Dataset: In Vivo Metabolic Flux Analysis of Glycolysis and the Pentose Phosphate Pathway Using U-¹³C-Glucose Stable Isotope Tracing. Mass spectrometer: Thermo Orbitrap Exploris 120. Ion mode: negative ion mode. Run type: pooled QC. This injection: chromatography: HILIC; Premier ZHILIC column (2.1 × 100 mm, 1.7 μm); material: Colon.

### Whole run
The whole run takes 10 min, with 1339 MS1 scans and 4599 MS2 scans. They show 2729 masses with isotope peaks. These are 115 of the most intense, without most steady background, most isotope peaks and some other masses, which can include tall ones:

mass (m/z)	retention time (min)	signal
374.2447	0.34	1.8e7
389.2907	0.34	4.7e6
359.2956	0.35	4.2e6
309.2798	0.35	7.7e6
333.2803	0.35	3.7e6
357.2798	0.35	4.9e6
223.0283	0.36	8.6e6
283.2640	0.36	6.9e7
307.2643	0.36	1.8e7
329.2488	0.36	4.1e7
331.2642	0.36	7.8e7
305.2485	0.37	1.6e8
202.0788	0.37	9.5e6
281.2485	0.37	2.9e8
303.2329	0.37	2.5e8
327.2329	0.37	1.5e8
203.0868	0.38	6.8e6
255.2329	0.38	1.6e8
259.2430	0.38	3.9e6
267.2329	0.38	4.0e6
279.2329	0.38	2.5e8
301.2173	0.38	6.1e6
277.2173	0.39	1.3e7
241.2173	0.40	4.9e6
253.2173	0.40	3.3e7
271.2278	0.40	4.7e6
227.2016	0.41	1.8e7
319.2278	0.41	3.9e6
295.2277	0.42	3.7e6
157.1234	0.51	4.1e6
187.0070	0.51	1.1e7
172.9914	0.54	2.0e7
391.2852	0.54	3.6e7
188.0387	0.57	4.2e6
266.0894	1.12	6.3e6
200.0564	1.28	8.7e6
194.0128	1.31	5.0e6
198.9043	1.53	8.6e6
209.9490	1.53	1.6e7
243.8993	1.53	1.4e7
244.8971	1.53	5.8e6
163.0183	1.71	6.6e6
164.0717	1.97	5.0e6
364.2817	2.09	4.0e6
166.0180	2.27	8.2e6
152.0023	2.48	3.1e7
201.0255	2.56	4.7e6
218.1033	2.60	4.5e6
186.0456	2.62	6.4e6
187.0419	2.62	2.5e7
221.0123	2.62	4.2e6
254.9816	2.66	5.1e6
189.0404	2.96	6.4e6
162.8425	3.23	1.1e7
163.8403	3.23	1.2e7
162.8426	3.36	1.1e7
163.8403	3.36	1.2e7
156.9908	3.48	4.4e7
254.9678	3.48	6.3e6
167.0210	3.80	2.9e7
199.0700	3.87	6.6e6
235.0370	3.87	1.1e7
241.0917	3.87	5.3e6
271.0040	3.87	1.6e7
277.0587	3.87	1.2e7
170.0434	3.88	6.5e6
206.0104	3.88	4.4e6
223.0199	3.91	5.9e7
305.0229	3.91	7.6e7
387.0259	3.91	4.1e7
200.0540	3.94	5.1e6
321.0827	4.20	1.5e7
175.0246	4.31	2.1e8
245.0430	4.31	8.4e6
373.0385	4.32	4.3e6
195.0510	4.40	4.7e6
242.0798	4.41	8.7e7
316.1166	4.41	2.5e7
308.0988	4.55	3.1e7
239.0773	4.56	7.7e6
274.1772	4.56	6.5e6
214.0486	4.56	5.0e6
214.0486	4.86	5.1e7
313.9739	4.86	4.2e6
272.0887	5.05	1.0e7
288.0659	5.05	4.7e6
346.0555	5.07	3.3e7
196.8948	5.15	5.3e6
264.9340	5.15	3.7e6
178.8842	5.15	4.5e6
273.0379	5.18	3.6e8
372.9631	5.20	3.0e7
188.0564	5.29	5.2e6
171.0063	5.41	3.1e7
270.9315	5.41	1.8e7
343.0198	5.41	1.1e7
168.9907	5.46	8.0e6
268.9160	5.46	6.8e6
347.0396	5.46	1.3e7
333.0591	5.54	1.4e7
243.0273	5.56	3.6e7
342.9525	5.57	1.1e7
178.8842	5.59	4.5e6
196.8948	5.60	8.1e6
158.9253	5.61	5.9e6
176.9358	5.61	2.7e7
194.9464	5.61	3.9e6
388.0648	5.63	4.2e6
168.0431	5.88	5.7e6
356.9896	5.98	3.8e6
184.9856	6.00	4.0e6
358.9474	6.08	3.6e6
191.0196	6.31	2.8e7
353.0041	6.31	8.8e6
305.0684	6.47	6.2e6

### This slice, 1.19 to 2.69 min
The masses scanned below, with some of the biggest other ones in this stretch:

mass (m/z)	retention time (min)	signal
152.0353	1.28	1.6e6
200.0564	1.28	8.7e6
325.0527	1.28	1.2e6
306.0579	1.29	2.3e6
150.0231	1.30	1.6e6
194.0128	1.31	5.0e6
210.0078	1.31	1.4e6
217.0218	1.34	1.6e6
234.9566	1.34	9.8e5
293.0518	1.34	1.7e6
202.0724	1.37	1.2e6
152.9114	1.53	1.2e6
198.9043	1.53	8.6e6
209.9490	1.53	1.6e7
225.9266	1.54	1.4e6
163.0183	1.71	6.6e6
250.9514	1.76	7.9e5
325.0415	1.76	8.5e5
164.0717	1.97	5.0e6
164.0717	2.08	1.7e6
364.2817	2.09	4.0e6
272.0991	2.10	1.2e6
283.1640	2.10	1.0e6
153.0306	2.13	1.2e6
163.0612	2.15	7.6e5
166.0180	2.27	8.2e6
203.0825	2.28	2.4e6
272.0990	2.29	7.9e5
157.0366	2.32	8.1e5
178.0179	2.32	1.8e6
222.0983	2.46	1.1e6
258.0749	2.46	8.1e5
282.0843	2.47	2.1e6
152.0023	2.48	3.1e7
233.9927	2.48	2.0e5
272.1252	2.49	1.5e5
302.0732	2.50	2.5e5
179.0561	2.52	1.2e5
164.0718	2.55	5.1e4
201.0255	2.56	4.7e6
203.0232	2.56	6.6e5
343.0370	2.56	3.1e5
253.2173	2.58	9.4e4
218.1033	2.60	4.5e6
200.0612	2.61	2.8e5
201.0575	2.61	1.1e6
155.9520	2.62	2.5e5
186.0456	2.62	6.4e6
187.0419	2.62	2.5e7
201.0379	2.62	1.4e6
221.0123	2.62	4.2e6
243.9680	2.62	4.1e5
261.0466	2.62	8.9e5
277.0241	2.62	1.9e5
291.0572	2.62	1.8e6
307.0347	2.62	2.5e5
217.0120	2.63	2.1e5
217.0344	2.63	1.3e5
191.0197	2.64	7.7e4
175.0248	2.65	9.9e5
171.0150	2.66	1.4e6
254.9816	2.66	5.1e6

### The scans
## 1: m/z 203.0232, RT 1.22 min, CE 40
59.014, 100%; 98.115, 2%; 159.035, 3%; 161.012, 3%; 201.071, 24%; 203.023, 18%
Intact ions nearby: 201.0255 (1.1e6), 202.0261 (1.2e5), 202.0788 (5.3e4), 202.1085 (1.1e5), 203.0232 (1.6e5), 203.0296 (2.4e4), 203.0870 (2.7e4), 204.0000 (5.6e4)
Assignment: Small ions: 59.014 C2H3O2-. Tentative formulas, best first: C4H11O7S-, score 0.09. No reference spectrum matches.

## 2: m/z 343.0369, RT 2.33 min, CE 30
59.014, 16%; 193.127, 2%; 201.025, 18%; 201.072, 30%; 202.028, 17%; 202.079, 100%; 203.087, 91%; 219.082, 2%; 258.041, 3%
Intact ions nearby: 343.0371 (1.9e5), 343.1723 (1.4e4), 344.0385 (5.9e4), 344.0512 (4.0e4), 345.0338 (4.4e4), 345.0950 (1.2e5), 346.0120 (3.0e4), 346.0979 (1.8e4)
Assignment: Small ions: 59.014 C2H3O2-. Tentative formulas, best first: C17H12O6P-, score 0.12. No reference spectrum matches.

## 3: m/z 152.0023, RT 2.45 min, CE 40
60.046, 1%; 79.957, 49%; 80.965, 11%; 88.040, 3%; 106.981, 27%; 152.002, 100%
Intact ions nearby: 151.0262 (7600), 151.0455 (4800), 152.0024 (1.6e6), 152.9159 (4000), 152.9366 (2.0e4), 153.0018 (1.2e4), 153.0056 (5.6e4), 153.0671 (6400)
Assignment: Ion formula C3H6NO4S-; adduct and structure open. Confidence 1.00. Class: Organic sulfonic acids and derivatives.
Assigned peaks:
  m/z 152.002 precursor
  m/z 106.981 C2H3O3S- loss of CH3NO
  m/z 88.040 C3H6NO2- loss of O2S
  m/z 80.965 HO3S- loss of C3H5NO

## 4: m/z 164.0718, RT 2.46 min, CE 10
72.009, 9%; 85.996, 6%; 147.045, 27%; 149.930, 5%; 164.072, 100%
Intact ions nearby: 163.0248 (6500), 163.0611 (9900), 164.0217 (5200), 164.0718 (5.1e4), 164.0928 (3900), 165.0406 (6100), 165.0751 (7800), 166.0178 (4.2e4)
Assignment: Ion C9H10NO2-, likely [M-H]- of C9H11NO2; structure open. Confidence 0.98.
Candidates for C9H11NO2 [M-H]-, with the chance of each:
  Phenylalanine, NC(Cc1ccccc1)C(=O)O: 0.48
  something else: 0.52
Assigned peaks:
  m/z 164.072 precursor
  m/z 147.045 C9H7O2- loss of NH3
  m/z 72.009 C2H2NO2- loss of C7H8

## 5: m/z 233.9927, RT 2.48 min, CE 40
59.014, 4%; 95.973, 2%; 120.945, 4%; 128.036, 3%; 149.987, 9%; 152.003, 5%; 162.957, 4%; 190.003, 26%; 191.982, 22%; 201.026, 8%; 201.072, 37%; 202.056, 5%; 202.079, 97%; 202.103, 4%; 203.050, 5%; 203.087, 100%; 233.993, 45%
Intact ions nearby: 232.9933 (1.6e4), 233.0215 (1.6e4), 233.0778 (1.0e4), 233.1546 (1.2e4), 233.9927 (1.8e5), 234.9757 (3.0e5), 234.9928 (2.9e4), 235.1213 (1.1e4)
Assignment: Neutral losses: C2H2O to 191.982, CO2 to 190.003. Formula: undetermined. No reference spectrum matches.

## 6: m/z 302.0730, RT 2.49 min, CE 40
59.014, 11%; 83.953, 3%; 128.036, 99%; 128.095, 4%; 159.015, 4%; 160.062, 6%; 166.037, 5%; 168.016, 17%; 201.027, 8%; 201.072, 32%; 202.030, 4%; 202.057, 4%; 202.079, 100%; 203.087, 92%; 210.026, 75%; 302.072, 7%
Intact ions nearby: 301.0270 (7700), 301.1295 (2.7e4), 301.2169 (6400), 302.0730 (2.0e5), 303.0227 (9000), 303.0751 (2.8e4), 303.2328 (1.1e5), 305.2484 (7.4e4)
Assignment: Small ions: 59.014 C2H3O2-. Formula: undetermined. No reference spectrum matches.

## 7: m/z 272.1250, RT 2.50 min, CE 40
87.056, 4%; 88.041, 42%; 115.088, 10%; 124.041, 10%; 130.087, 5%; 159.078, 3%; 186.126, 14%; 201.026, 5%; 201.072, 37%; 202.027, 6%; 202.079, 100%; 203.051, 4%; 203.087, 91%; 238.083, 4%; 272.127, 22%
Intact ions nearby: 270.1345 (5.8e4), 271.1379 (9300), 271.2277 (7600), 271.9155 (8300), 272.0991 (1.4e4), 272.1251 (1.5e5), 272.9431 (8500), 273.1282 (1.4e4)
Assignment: Best ion formula, uncertain: C11H18N3O5-. Much of the strong signal is not assigned to this ion.

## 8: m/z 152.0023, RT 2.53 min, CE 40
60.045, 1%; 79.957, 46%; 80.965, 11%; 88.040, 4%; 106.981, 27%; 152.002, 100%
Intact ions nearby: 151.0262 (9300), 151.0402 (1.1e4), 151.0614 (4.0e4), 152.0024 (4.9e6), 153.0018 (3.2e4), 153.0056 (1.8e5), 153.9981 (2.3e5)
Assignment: Ion formula C3H6NO4S-; adduct and structure open. Confidence 1.00. Class: Organic sulfonic acids and derivatives.
Assigned peaks:
  m/z 152.002 precursor
  m/z 106.981 C2H3O3S- loss of CH3NO
  m/z 88.040 C3H6NO2- loss of O2S
  m/z 80.965 HO3S- loss of C3H5NO

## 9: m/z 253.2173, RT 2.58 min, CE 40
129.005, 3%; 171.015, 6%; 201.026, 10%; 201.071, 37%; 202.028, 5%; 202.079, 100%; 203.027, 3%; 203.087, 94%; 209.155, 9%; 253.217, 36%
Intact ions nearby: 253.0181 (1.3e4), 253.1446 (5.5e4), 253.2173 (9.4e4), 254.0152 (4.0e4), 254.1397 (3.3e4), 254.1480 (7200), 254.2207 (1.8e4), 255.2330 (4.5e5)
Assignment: Ion C16H29O2-, likely [M-H]- of C16H30O2; structure open. Much of the strong signal is not assigned to this ion.

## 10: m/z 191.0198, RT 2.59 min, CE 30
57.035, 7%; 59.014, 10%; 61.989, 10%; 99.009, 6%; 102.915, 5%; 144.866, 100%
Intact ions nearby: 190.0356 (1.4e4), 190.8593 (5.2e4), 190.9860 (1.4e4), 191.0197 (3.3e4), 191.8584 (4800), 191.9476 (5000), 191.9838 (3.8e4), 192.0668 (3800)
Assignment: Ion formula C6H7O7-; adduct and structure open. Much of the strong signal is not assigned to this ion. The spectrum may be mixed.

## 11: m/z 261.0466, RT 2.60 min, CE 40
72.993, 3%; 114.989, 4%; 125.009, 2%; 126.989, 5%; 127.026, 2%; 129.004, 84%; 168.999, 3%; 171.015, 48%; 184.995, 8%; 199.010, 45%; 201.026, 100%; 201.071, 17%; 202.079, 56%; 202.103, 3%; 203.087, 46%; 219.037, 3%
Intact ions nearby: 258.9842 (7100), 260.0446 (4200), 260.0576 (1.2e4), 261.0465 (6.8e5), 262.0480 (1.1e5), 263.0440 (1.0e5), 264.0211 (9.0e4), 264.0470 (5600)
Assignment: Neutral losses: C2H4O2 to 201.026, C5H8O4 to 129.004. Formula: undetermined. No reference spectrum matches.

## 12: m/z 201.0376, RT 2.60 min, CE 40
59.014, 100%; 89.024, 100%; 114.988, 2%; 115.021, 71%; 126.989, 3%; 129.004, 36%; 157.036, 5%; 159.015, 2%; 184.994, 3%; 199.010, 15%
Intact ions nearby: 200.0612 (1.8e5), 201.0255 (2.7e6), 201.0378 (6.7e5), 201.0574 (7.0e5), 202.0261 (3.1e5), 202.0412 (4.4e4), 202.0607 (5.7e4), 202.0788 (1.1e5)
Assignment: Small ions: 89.024 C3H5O3-, 59.014 C2H3O2-. Often a marker: 89.024 (lactate); isomers are possible. Formula: undetermined. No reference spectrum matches. The spectrum may be mixed.

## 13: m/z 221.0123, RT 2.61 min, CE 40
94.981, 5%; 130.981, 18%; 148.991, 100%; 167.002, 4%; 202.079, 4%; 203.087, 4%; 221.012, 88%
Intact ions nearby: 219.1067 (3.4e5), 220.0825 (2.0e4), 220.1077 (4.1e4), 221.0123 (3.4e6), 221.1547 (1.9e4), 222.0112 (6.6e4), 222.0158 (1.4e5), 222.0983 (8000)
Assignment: Tentative formulas, best first: C7H9O6S-, score 0.84; C9H6N2O3P-, score 0.12. Top candidate: [M-H]- of C7H10O6S. Under C7H9O6S-: peaks explained: 148.991 C4H5O4S-, 130.981 C4H3O3S-, 94.981 CH3O3S-. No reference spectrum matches.

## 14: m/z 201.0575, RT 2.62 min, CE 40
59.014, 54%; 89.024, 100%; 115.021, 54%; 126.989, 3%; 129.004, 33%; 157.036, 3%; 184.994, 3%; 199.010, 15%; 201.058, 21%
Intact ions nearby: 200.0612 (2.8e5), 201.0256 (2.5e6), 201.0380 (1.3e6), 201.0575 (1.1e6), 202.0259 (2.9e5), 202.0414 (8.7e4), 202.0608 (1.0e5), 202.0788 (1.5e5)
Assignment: Small ions: 89.024 C3H5O3-, 59.014 C2H3O2-. Often a marker: 89.024 (lactate); isomers are possible. Formula: undetermined. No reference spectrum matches. The spectrum may be mixed.

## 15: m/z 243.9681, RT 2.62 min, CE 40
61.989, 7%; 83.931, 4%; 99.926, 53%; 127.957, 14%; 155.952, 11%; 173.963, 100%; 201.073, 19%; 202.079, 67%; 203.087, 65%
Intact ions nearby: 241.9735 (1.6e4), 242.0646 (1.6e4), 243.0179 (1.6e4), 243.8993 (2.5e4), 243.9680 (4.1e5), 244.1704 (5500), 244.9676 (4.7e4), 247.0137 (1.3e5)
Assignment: Likely metal adduct ion. Confidence 0.61.

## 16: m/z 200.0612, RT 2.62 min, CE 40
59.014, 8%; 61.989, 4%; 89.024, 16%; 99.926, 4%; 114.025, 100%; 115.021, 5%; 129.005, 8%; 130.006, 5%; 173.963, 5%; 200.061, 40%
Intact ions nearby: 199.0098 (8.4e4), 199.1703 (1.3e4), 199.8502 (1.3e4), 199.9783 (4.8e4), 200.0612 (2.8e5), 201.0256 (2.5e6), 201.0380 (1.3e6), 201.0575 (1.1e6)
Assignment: Tentative formulas, best first: C6H16ClNO2P-, score 0.12. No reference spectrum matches.

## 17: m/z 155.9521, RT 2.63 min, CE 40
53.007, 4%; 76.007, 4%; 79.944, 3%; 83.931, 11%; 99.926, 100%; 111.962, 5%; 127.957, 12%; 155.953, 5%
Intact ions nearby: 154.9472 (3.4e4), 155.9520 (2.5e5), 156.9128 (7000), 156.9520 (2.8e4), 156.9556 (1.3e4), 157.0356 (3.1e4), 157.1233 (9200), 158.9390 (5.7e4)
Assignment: Likely inorganic or metal-containing ion. Confidence 0.80.

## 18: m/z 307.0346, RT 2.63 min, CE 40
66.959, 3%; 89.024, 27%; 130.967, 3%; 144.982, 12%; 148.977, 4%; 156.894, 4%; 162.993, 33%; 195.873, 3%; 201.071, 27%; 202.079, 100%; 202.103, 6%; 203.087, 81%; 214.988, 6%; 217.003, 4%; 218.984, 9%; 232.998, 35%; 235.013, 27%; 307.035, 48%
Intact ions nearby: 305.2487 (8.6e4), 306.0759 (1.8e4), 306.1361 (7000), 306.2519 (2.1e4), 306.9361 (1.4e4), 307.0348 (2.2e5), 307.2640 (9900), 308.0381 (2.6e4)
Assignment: Neutral losses: C6H10O5 to 144.982. Small ions: 89.024 C3H5O3-. Often a marker: 89.024 (lactate); isomers are possible. Formula: undetermined. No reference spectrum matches.

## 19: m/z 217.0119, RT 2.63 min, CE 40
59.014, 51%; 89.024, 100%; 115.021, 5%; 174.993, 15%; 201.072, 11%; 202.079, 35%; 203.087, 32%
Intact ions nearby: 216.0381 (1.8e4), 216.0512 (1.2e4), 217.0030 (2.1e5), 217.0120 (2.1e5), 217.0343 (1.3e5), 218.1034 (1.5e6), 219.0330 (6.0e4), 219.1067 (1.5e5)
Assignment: Small ions: 89.024 C3H5O3-, 59.014 C2H3O2-. Often a marker: 89.024 (lactate); isomers are possible. Formula: undetermined. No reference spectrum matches. The spectrum may be mixed.

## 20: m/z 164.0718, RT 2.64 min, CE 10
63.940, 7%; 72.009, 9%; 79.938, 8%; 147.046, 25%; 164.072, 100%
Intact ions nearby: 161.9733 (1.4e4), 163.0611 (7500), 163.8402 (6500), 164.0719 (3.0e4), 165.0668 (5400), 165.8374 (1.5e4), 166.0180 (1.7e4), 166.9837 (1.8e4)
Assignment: Ion C9H10NO2-, likely [M-H]- of C9H11NO2; structure open. Confidence 0.98.
Candidates for C9H11NO2 [M-H]-, with the chance of each:
  Phenylalanine, NC(Cc1ccccc1)C(=O)O: 0.48
  something else: 0.52
Assigned peaks:
  m/z 164.072 precursor
  m/z 147.046 C9H7O2- loss of NH3
  m/z 72.009 C2H2NO2- loss of C7H8

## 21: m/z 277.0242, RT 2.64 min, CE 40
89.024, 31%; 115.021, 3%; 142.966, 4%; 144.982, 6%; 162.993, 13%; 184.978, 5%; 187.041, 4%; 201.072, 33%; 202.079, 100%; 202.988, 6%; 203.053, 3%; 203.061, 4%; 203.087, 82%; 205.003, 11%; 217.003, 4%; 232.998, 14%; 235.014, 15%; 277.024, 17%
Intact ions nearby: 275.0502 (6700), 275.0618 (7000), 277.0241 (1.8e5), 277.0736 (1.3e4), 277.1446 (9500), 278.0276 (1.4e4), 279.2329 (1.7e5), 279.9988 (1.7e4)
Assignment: Neutral losses: C2H2O to 235.014. Small ions: 89.024 C3H5O3-. Often a marker: 89.024 (lactate); isomers are possible. Formula: undetermined. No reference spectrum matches.

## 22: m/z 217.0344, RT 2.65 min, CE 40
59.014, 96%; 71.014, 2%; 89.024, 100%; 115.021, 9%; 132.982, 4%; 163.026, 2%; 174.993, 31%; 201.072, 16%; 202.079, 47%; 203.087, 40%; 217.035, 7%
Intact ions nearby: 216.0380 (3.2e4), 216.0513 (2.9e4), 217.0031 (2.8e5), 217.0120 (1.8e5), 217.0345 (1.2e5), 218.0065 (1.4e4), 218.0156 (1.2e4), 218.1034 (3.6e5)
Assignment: Small ions: 89.024 C3H5O3-, 59.014 C2H3O2-. Often a marker: 89.024 (lactate); isomers are possible. Formula: undetermined. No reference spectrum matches. The spectrum may be mixed.

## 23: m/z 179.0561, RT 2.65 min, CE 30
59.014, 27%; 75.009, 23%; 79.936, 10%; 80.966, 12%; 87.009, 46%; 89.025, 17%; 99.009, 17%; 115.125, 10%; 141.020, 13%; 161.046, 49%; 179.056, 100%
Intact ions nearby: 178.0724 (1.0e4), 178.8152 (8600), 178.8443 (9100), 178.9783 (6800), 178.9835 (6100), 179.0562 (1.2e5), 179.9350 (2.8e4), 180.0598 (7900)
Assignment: Ion formula C6H11O6-; adduct and structure open. Confidence 1.00.
Assigned peaks:
  m/z 179.056 precursor
  m/z 161.046 C6H9O5- loss of H2O
  m/z 99.009 C4H3O3-
  m/z 89.025 C3H5O3- loss of C3H6O3
  m/z 87.009 C3H3O3- loss of C3H8O3
  m/z 75.009 C2H3O3-
  m/z 59.014 C2H3O2-

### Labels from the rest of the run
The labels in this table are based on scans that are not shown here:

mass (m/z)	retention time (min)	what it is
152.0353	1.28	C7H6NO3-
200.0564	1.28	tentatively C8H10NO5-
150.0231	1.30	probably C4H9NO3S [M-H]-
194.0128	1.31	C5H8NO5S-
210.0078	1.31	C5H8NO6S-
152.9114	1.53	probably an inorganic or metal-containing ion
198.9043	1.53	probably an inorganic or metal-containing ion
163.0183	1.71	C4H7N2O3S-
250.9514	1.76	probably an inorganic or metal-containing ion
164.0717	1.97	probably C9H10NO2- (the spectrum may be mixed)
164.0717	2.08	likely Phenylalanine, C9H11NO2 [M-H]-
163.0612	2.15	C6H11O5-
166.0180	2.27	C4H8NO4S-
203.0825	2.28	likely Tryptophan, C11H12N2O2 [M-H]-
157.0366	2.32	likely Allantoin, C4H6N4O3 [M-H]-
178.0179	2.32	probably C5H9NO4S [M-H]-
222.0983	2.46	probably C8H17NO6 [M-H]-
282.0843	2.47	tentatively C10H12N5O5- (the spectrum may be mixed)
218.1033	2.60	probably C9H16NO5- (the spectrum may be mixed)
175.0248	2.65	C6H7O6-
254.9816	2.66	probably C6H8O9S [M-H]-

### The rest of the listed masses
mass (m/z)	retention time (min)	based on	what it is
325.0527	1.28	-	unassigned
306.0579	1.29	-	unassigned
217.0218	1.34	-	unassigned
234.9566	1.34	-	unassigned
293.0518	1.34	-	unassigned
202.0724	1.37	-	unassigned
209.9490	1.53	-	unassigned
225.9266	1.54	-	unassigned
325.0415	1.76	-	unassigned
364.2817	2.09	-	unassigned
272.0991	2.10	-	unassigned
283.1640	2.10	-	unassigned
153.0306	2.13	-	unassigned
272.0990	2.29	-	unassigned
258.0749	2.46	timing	probably [M+Cl]- of the molecule that gives 222.0983 (C8H17NO6)
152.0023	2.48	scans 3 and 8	C3H6NO4S-
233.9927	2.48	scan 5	unassigned
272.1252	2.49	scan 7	tentatively C11H18N3O5- (the spectrum may be mixed)
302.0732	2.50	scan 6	unassigned
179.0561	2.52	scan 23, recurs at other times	C6H11O6- (perhaps background, or a peak's tail)
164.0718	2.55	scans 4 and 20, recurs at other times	probably C9H11NO2 [M-H]- (perhaps background, or a peak's tail)
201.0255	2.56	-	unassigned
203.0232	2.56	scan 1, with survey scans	probably an isotope peak of 201.0255
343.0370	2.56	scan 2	unassigned
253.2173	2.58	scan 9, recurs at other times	probably C16H30O2 [M-H]- (the spectrum may be mixed) (perhaps background, or a peak's tail)
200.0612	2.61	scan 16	unassigned
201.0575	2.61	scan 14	unassigned
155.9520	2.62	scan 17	probably an inorganic or metal-containing ion
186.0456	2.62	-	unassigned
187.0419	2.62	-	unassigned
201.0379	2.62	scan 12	unassigned
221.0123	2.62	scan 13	unassigned
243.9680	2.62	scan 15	probably a metal adduct ion
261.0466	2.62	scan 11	unassigned
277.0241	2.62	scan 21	unassigned
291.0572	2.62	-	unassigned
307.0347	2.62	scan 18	unassigned
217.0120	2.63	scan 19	unassigned
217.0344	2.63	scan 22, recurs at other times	unassigned (perhaps background, or a peak's tail)
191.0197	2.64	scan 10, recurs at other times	probably C6H7O7- (the spectrum may be mixed) (perhaps background, or a peak's tail)
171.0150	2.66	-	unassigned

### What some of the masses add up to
- At 2.46 min, 2 masses probably come from one molecule, C8H17NO6: 222.0983 [M-H]- and 258.0749 [M+Cl]-.